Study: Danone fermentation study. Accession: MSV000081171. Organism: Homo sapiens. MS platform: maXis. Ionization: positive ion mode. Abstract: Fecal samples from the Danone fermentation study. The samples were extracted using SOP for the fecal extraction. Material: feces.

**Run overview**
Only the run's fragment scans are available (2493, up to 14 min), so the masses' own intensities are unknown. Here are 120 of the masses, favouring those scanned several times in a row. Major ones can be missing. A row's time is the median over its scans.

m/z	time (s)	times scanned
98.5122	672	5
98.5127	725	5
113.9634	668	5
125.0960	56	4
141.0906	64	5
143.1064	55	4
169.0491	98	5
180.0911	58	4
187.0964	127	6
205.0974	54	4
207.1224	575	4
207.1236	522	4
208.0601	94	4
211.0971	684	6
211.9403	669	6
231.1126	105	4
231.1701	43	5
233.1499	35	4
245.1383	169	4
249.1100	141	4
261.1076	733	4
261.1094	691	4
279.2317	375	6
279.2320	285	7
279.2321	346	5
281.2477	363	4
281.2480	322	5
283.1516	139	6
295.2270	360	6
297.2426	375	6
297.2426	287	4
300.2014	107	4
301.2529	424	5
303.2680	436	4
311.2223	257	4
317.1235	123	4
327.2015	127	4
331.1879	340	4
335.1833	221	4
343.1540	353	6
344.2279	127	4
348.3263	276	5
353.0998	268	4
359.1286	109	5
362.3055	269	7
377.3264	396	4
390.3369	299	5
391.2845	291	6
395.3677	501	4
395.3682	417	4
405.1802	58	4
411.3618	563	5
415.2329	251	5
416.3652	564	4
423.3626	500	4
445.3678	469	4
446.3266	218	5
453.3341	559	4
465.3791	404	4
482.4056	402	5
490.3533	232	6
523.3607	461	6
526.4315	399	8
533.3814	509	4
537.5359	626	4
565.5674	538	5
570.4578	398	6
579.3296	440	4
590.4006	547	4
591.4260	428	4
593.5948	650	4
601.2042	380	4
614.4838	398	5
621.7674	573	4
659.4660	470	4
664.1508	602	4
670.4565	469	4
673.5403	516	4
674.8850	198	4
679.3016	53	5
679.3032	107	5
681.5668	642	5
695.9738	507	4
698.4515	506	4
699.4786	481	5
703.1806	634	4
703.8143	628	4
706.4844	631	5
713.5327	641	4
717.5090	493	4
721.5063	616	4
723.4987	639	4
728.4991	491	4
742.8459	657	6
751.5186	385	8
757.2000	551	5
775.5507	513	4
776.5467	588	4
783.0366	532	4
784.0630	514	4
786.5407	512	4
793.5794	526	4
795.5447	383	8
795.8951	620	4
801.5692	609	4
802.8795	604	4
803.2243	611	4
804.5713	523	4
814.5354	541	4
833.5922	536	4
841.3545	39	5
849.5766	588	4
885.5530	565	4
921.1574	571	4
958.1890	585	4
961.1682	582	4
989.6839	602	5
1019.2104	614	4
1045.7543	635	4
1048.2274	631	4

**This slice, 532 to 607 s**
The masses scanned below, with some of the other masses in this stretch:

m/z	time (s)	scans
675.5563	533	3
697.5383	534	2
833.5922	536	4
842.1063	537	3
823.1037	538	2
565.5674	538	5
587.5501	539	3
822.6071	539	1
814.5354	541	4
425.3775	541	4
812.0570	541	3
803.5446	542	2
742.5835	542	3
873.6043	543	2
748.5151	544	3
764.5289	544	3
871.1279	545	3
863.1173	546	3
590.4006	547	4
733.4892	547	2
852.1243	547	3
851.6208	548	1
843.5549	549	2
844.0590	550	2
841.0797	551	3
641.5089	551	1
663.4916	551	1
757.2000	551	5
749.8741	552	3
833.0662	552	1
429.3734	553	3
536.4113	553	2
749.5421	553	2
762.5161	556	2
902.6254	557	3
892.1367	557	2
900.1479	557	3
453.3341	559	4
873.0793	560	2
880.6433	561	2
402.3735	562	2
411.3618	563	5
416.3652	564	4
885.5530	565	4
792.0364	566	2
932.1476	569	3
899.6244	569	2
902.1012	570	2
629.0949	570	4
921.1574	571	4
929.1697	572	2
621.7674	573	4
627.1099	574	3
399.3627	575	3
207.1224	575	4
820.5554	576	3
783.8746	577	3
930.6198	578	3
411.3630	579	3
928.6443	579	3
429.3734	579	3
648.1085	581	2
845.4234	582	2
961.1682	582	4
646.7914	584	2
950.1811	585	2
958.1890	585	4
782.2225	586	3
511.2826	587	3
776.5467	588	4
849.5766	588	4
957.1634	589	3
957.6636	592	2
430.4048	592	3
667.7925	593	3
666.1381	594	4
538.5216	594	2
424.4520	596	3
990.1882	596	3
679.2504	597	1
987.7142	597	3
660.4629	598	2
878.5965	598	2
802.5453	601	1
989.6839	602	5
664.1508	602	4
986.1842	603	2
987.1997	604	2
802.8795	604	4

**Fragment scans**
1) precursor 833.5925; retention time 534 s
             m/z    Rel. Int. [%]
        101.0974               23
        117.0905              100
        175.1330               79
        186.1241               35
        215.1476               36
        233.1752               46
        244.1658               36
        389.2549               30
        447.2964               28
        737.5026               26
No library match. No confident formula. Small ions: 117.0905 C6H13O2+.

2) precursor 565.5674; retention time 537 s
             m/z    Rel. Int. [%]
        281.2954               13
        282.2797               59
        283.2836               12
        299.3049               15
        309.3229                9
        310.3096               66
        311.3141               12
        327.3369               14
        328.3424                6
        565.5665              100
[M+H]+ of C36H72N2O2; probably N-[2-(hexadecanoylamino)ethyl]octadecanamide, CCCCCCCCCCCCCCCCCC(=O)NCCNC(=O)CCCCCCCCCCCCCCC or a near isomer. Estimated probability 0.72.
Peak formulas, by exact mass:
  m/z 565.5665 C36H73N2O2+ precursor
  m/z 327.3369 C20H43N2O+
  m/z 310.3096 C20H40NO+
  m/z 299.3049 C18H39N2O+
  m/z 281.2954 C18H37N2+

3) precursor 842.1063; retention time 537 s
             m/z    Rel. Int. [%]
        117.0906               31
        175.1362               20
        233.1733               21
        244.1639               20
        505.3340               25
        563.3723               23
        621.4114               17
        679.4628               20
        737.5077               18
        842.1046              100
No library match. No confident formula. Small ions: 117.0906 C6H13O2+.

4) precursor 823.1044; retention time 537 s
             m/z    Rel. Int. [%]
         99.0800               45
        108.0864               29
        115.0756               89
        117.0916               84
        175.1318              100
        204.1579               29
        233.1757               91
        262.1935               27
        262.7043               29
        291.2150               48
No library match. No confident formula. Small ions: 115.0756 C6H11O2+, 99.0800 C6H11O+.

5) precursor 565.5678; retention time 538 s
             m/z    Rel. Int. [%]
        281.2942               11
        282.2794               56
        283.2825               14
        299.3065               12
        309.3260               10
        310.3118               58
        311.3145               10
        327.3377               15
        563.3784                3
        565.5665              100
Ion formula probably C36H73N2O2+. This scan alone may not settle the call.

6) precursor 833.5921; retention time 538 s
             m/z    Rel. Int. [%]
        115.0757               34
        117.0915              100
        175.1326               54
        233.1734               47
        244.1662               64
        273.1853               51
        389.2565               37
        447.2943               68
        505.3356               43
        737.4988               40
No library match. No confident formula. Small ions: 115.0757 C6H11O2+.

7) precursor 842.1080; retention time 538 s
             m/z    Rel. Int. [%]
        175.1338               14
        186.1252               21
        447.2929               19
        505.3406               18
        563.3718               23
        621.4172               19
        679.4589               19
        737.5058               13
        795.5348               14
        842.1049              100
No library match. No confident formula.

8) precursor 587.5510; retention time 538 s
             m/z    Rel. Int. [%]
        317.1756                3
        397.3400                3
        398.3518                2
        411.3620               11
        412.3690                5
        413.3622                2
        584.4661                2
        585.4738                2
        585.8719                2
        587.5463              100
Appears at about the same time as scan 2, and the two masses fit one molecule, C36H72N2O2, as [M+H]+ there and [M+Na]+ here. Going by this scan only: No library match. No confident formula.

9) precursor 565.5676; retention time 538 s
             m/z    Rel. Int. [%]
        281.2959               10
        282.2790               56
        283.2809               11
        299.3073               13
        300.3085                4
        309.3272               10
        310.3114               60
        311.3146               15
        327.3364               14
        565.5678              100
Composition C36H73N2O2+; not identified further.

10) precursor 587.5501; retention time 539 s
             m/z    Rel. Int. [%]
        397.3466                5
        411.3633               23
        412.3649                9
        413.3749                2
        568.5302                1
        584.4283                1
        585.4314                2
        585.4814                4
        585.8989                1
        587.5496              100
Comes out with scan 2, and together they fit one molecule, C36H72N2O2, as [M+H]+ there and [M+Na]+ here. The ion is then C36H72N2NaO2+.

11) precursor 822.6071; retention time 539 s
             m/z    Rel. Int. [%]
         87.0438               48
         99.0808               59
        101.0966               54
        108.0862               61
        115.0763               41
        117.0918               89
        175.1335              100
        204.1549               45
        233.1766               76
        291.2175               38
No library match. No confident formula. Small ions: 99.0808 C6H11O+, 87.0438 C4H7O2+.

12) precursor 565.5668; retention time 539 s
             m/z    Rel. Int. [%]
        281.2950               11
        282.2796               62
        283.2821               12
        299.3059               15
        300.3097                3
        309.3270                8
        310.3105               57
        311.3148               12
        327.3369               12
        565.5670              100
[M+H]+ of C36H72N2O2; probably N-[2-(hexadecanoylamino)ethyl]octadecanamide, CCCCCCCCCCCCCCCCCC(=O)NCCNC(=O)CCCCCCCCCCCCCCC or a near isomer. Estimated probability 0.73.
Peak formulas, by exact mass:
  m/z 565.5670 C36H73N2O2+ precursor
  m/z 327.3369 C20H43N2O+
  m/z 310.3105 C20H40NO+
  m/z 299.3059 C18H39N2O+
  m/z 282.2796 C18H36NO+
  m/z 281.2950 C18H37N2+

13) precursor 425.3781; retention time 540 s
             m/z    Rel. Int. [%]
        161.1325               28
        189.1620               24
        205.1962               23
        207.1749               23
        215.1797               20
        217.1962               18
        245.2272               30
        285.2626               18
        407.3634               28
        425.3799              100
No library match. No confident formula. Small ions: 161.1325 C12H17+.

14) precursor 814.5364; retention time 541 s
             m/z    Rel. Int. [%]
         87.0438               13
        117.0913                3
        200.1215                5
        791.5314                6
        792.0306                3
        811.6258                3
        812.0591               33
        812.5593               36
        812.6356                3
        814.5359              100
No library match. No confident formula. Small ions: 117.0913 C6H13O2+, 87.0438 C4H7O2+.

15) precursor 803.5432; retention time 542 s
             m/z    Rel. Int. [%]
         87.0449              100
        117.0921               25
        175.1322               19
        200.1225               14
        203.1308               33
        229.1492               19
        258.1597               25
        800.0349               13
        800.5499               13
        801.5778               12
Ion formula probably C48H76NaO8+.

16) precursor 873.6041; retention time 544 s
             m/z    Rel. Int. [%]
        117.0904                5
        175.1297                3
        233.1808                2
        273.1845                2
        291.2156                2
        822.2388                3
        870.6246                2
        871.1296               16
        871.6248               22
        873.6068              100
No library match. No confident formula. Small ions: 117.0904 C6H13O2+.

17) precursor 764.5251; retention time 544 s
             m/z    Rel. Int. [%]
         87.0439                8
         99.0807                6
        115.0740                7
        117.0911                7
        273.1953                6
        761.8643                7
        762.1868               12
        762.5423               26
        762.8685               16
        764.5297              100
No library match. No confident formula. Small ions: 117.0911 C6H13O2+, 99.0807 C6H11O+, 87.0439 C4H7O2+.

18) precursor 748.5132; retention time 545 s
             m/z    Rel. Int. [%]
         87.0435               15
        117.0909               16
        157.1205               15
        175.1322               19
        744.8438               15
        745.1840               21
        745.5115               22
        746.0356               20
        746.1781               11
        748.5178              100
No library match. No confident formula. Small ions: 117.0909 C6H13O2+, 87.0435 C4H7O2+.

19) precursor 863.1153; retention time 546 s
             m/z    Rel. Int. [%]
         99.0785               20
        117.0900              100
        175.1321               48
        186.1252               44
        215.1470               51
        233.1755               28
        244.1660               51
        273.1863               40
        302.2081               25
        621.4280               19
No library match. No confident formula.

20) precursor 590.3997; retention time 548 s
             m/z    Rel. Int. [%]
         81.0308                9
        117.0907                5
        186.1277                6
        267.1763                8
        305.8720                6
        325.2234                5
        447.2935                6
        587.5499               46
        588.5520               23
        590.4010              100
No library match. No confident formula. Small ions: 117.0907 C6H13O2+.

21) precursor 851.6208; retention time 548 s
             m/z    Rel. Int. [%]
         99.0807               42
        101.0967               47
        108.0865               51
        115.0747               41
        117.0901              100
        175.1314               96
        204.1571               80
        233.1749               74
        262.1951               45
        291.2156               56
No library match. No confident formula. Small ions: 115.0747 C6H11O2+, 99.0807 C6H11O+.

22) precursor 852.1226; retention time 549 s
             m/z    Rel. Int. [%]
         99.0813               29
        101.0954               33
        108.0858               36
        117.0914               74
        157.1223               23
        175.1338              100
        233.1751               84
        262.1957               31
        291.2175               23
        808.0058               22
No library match. No confident formula. Small ions: 157.1223 C9H17O2+.

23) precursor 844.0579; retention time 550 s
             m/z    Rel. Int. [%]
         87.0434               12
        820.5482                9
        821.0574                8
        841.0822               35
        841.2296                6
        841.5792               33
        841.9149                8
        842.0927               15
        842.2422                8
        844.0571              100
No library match. No confident formula. Small ions: 87.0434 C4H7O2+.

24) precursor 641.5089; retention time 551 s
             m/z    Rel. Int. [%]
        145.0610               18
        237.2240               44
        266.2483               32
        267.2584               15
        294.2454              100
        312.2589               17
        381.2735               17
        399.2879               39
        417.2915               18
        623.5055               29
Composition C36H69N2O7+; not identified further. This scan alone may not settle the call.

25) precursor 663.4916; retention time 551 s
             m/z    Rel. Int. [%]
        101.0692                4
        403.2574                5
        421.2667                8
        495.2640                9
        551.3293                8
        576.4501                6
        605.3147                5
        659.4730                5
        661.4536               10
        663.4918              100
Ion formula probably C36H68N2NaO7+. This scan alone may not settle the call.

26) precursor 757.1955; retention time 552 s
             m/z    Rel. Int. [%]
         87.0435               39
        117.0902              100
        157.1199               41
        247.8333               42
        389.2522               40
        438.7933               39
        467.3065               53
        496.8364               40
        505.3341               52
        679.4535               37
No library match. No confident formula. Small ions: 87.0435 C4H7O2+.

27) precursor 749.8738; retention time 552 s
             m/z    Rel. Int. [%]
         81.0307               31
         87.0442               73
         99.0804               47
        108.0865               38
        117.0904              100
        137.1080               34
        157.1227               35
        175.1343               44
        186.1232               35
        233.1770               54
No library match. No confident formula. Small ions: 117.0904 C6H13O2+, 99.0804 C6H11O+, 87.0442 C4H7O2+.

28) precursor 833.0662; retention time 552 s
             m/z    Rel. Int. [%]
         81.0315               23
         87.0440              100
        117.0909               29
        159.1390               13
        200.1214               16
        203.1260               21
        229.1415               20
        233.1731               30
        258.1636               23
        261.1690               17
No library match. No confident formula. Small ions: 117.0909 C6H13O2+, 87.0440 C4H7O2+.

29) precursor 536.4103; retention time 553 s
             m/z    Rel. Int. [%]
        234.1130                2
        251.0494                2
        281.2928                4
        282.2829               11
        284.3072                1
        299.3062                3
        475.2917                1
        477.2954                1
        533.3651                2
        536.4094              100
Ion formula probably C35H54NO3+. This scan alone may not settle the call.

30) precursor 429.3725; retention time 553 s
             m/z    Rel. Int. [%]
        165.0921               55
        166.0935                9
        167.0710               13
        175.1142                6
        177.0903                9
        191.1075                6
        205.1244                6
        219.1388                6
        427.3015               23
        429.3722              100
Composition C29H49O2+; not identified further.

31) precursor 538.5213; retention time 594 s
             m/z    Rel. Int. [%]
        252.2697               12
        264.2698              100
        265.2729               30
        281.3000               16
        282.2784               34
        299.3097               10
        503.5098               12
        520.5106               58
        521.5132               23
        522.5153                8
Level 3: Cer 18:1;O2/16:0 | C34H67NO3 | [M+H]+.
Peak formulas, by exact mass:
  m/z 282.2784 C18H36NO+

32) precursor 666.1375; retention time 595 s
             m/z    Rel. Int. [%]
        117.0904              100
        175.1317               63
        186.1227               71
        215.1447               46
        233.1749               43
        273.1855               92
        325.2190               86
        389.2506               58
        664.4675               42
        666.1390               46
Likely inorganic or metal-containing ion. This scan alone may not settle the call. Estimated probability 0.75.

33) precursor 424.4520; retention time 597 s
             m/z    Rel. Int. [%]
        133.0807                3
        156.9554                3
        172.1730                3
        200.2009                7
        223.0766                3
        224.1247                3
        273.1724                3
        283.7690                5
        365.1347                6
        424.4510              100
Ion formula probably C28H58NO+. This scan alone may not settle the call.

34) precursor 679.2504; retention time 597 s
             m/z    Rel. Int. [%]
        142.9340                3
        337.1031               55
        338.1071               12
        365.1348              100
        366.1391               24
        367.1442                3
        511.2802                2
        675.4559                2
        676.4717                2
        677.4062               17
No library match. Tentative formulas, best first: C38H40NaO10+, score 0.33.

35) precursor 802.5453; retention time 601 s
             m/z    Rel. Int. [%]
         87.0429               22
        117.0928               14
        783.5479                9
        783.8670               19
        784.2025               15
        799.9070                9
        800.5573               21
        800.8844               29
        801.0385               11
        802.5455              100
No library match. No confident formula.

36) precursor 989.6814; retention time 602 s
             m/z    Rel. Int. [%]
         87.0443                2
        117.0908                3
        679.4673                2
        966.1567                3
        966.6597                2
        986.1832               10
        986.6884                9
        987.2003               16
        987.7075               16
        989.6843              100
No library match. No confident formula. Small ions: 117.0908 C6H13O2+, 87.0443 C4H7O2+.

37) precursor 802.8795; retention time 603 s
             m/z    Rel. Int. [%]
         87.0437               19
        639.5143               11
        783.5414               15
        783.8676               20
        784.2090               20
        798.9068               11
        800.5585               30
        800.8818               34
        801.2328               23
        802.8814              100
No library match. No confident formula. Small ions: 87.0437 C4H7O2+.

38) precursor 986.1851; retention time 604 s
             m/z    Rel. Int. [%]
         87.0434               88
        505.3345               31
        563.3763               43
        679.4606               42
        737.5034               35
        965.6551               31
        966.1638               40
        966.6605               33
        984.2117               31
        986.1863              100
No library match. No confident formula. Small ions: 87.0434 C4H7O2+.

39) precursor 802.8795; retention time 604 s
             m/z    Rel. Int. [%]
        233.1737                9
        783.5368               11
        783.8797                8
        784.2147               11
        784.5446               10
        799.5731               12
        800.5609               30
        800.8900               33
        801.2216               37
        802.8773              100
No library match. No confident formula.

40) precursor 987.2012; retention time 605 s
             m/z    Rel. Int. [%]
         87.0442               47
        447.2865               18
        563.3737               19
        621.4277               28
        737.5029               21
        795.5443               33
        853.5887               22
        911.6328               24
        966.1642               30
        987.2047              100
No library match. No confident formula. Small ions: 87.0442 C4H7O2+.

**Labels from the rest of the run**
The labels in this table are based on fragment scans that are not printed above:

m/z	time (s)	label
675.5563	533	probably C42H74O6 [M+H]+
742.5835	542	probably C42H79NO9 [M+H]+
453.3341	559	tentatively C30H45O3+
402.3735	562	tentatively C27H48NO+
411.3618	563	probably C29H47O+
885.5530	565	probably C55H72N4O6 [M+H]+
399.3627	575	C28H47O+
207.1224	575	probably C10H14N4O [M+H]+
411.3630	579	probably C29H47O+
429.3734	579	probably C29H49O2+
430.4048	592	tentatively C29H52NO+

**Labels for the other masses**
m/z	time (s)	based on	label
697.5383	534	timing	probably [M+Na]+ of the molecule that gives 675.5563 (C42H74O6)
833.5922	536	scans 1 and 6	unknown
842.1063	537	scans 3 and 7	unknown
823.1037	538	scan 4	unknown
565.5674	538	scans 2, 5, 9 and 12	likely N-[2-(hexadecanoylamino)ethyl]octadecanamide or an isomer, C36H72N2O2 [M+H]+, usually a lab contaminant
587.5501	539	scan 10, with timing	probably [M+Na]+ of the molecule that gives 565.5674 (likely N-[2-(hexadecanoylamino)ethyl]octadecanamide or an isomer), usually a lab contaminant
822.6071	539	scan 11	unknown
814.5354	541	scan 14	unknown
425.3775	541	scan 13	unknown
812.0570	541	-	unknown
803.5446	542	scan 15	tentatively C48H76NaO8+
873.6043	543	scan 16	unknown
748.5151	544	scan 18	unknown
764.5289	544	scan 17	unknown
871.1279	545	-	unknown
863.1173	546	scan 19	unknown
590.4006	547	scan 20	unknown
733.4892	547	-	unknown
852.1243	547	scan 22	unknown
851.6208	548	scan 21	unknown
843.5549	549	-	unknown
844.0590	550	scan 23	unknown
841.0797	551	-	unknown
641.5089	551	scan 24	probably C36H69N2O7+
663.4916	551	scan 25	tentatively C36H68N2NaO7+
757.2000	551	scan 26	unknown
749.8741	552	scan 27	unknown
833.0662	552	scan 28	unknown
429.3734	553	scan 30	probably C29H49O2+
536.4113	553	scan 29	tentatively C35H54NO3+
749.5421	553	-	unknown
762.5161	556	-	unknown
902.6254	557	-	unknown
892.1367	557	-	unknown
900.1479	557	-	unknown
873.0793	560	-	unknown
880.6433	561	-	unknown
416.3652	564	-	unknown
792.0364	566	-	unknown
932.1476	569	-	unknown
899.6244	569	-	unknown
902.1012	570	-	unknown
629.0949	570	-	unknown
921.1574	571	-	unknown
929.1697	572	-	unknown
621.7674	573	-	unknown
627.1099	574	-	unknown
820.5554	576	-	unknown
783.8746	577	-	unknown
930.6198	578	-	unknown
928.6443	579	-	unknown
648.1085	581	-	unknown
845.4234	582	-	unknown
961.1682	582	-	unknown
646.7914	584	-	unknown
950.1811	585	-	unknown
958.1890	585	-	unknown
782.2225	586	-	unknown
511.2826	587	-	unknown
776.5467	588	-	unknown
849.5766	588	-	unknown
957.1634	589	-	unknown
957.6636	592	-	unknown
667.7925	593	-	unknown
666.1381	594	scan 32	probably an inorganic or metal-containing ion
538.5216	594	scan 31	Cer 18:1;O2/16:0, C34H67NO3 [M+H]+
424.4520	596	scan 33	tentatively C28H58NO+
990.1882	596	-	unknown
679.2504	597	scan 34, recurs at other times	unknown (perhaps background, or a peak's tail)
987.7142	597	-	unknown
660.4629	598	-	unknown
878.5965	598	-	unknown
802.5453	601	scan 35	unknown
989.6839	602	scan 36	unknown
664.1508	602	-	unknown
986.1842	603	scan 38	unknown
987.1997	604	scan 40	unknown
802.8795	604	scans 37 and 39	unknown

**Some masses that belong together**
- At 533 s, 2 masses probably come from one molecule, C42H74O6: 675.5563 [M+H]+ and 697.5383 [M+Na]+.
- At 538 s, 2 masses probably come from one molecule, likely N-[2-(hexadecanoylamino)ethyl]octadecanamide or an isomer (C36H72N2O2), usually a lab contaminant: 565.5674 [M+H]+ and 587.5501 [M+Na]+.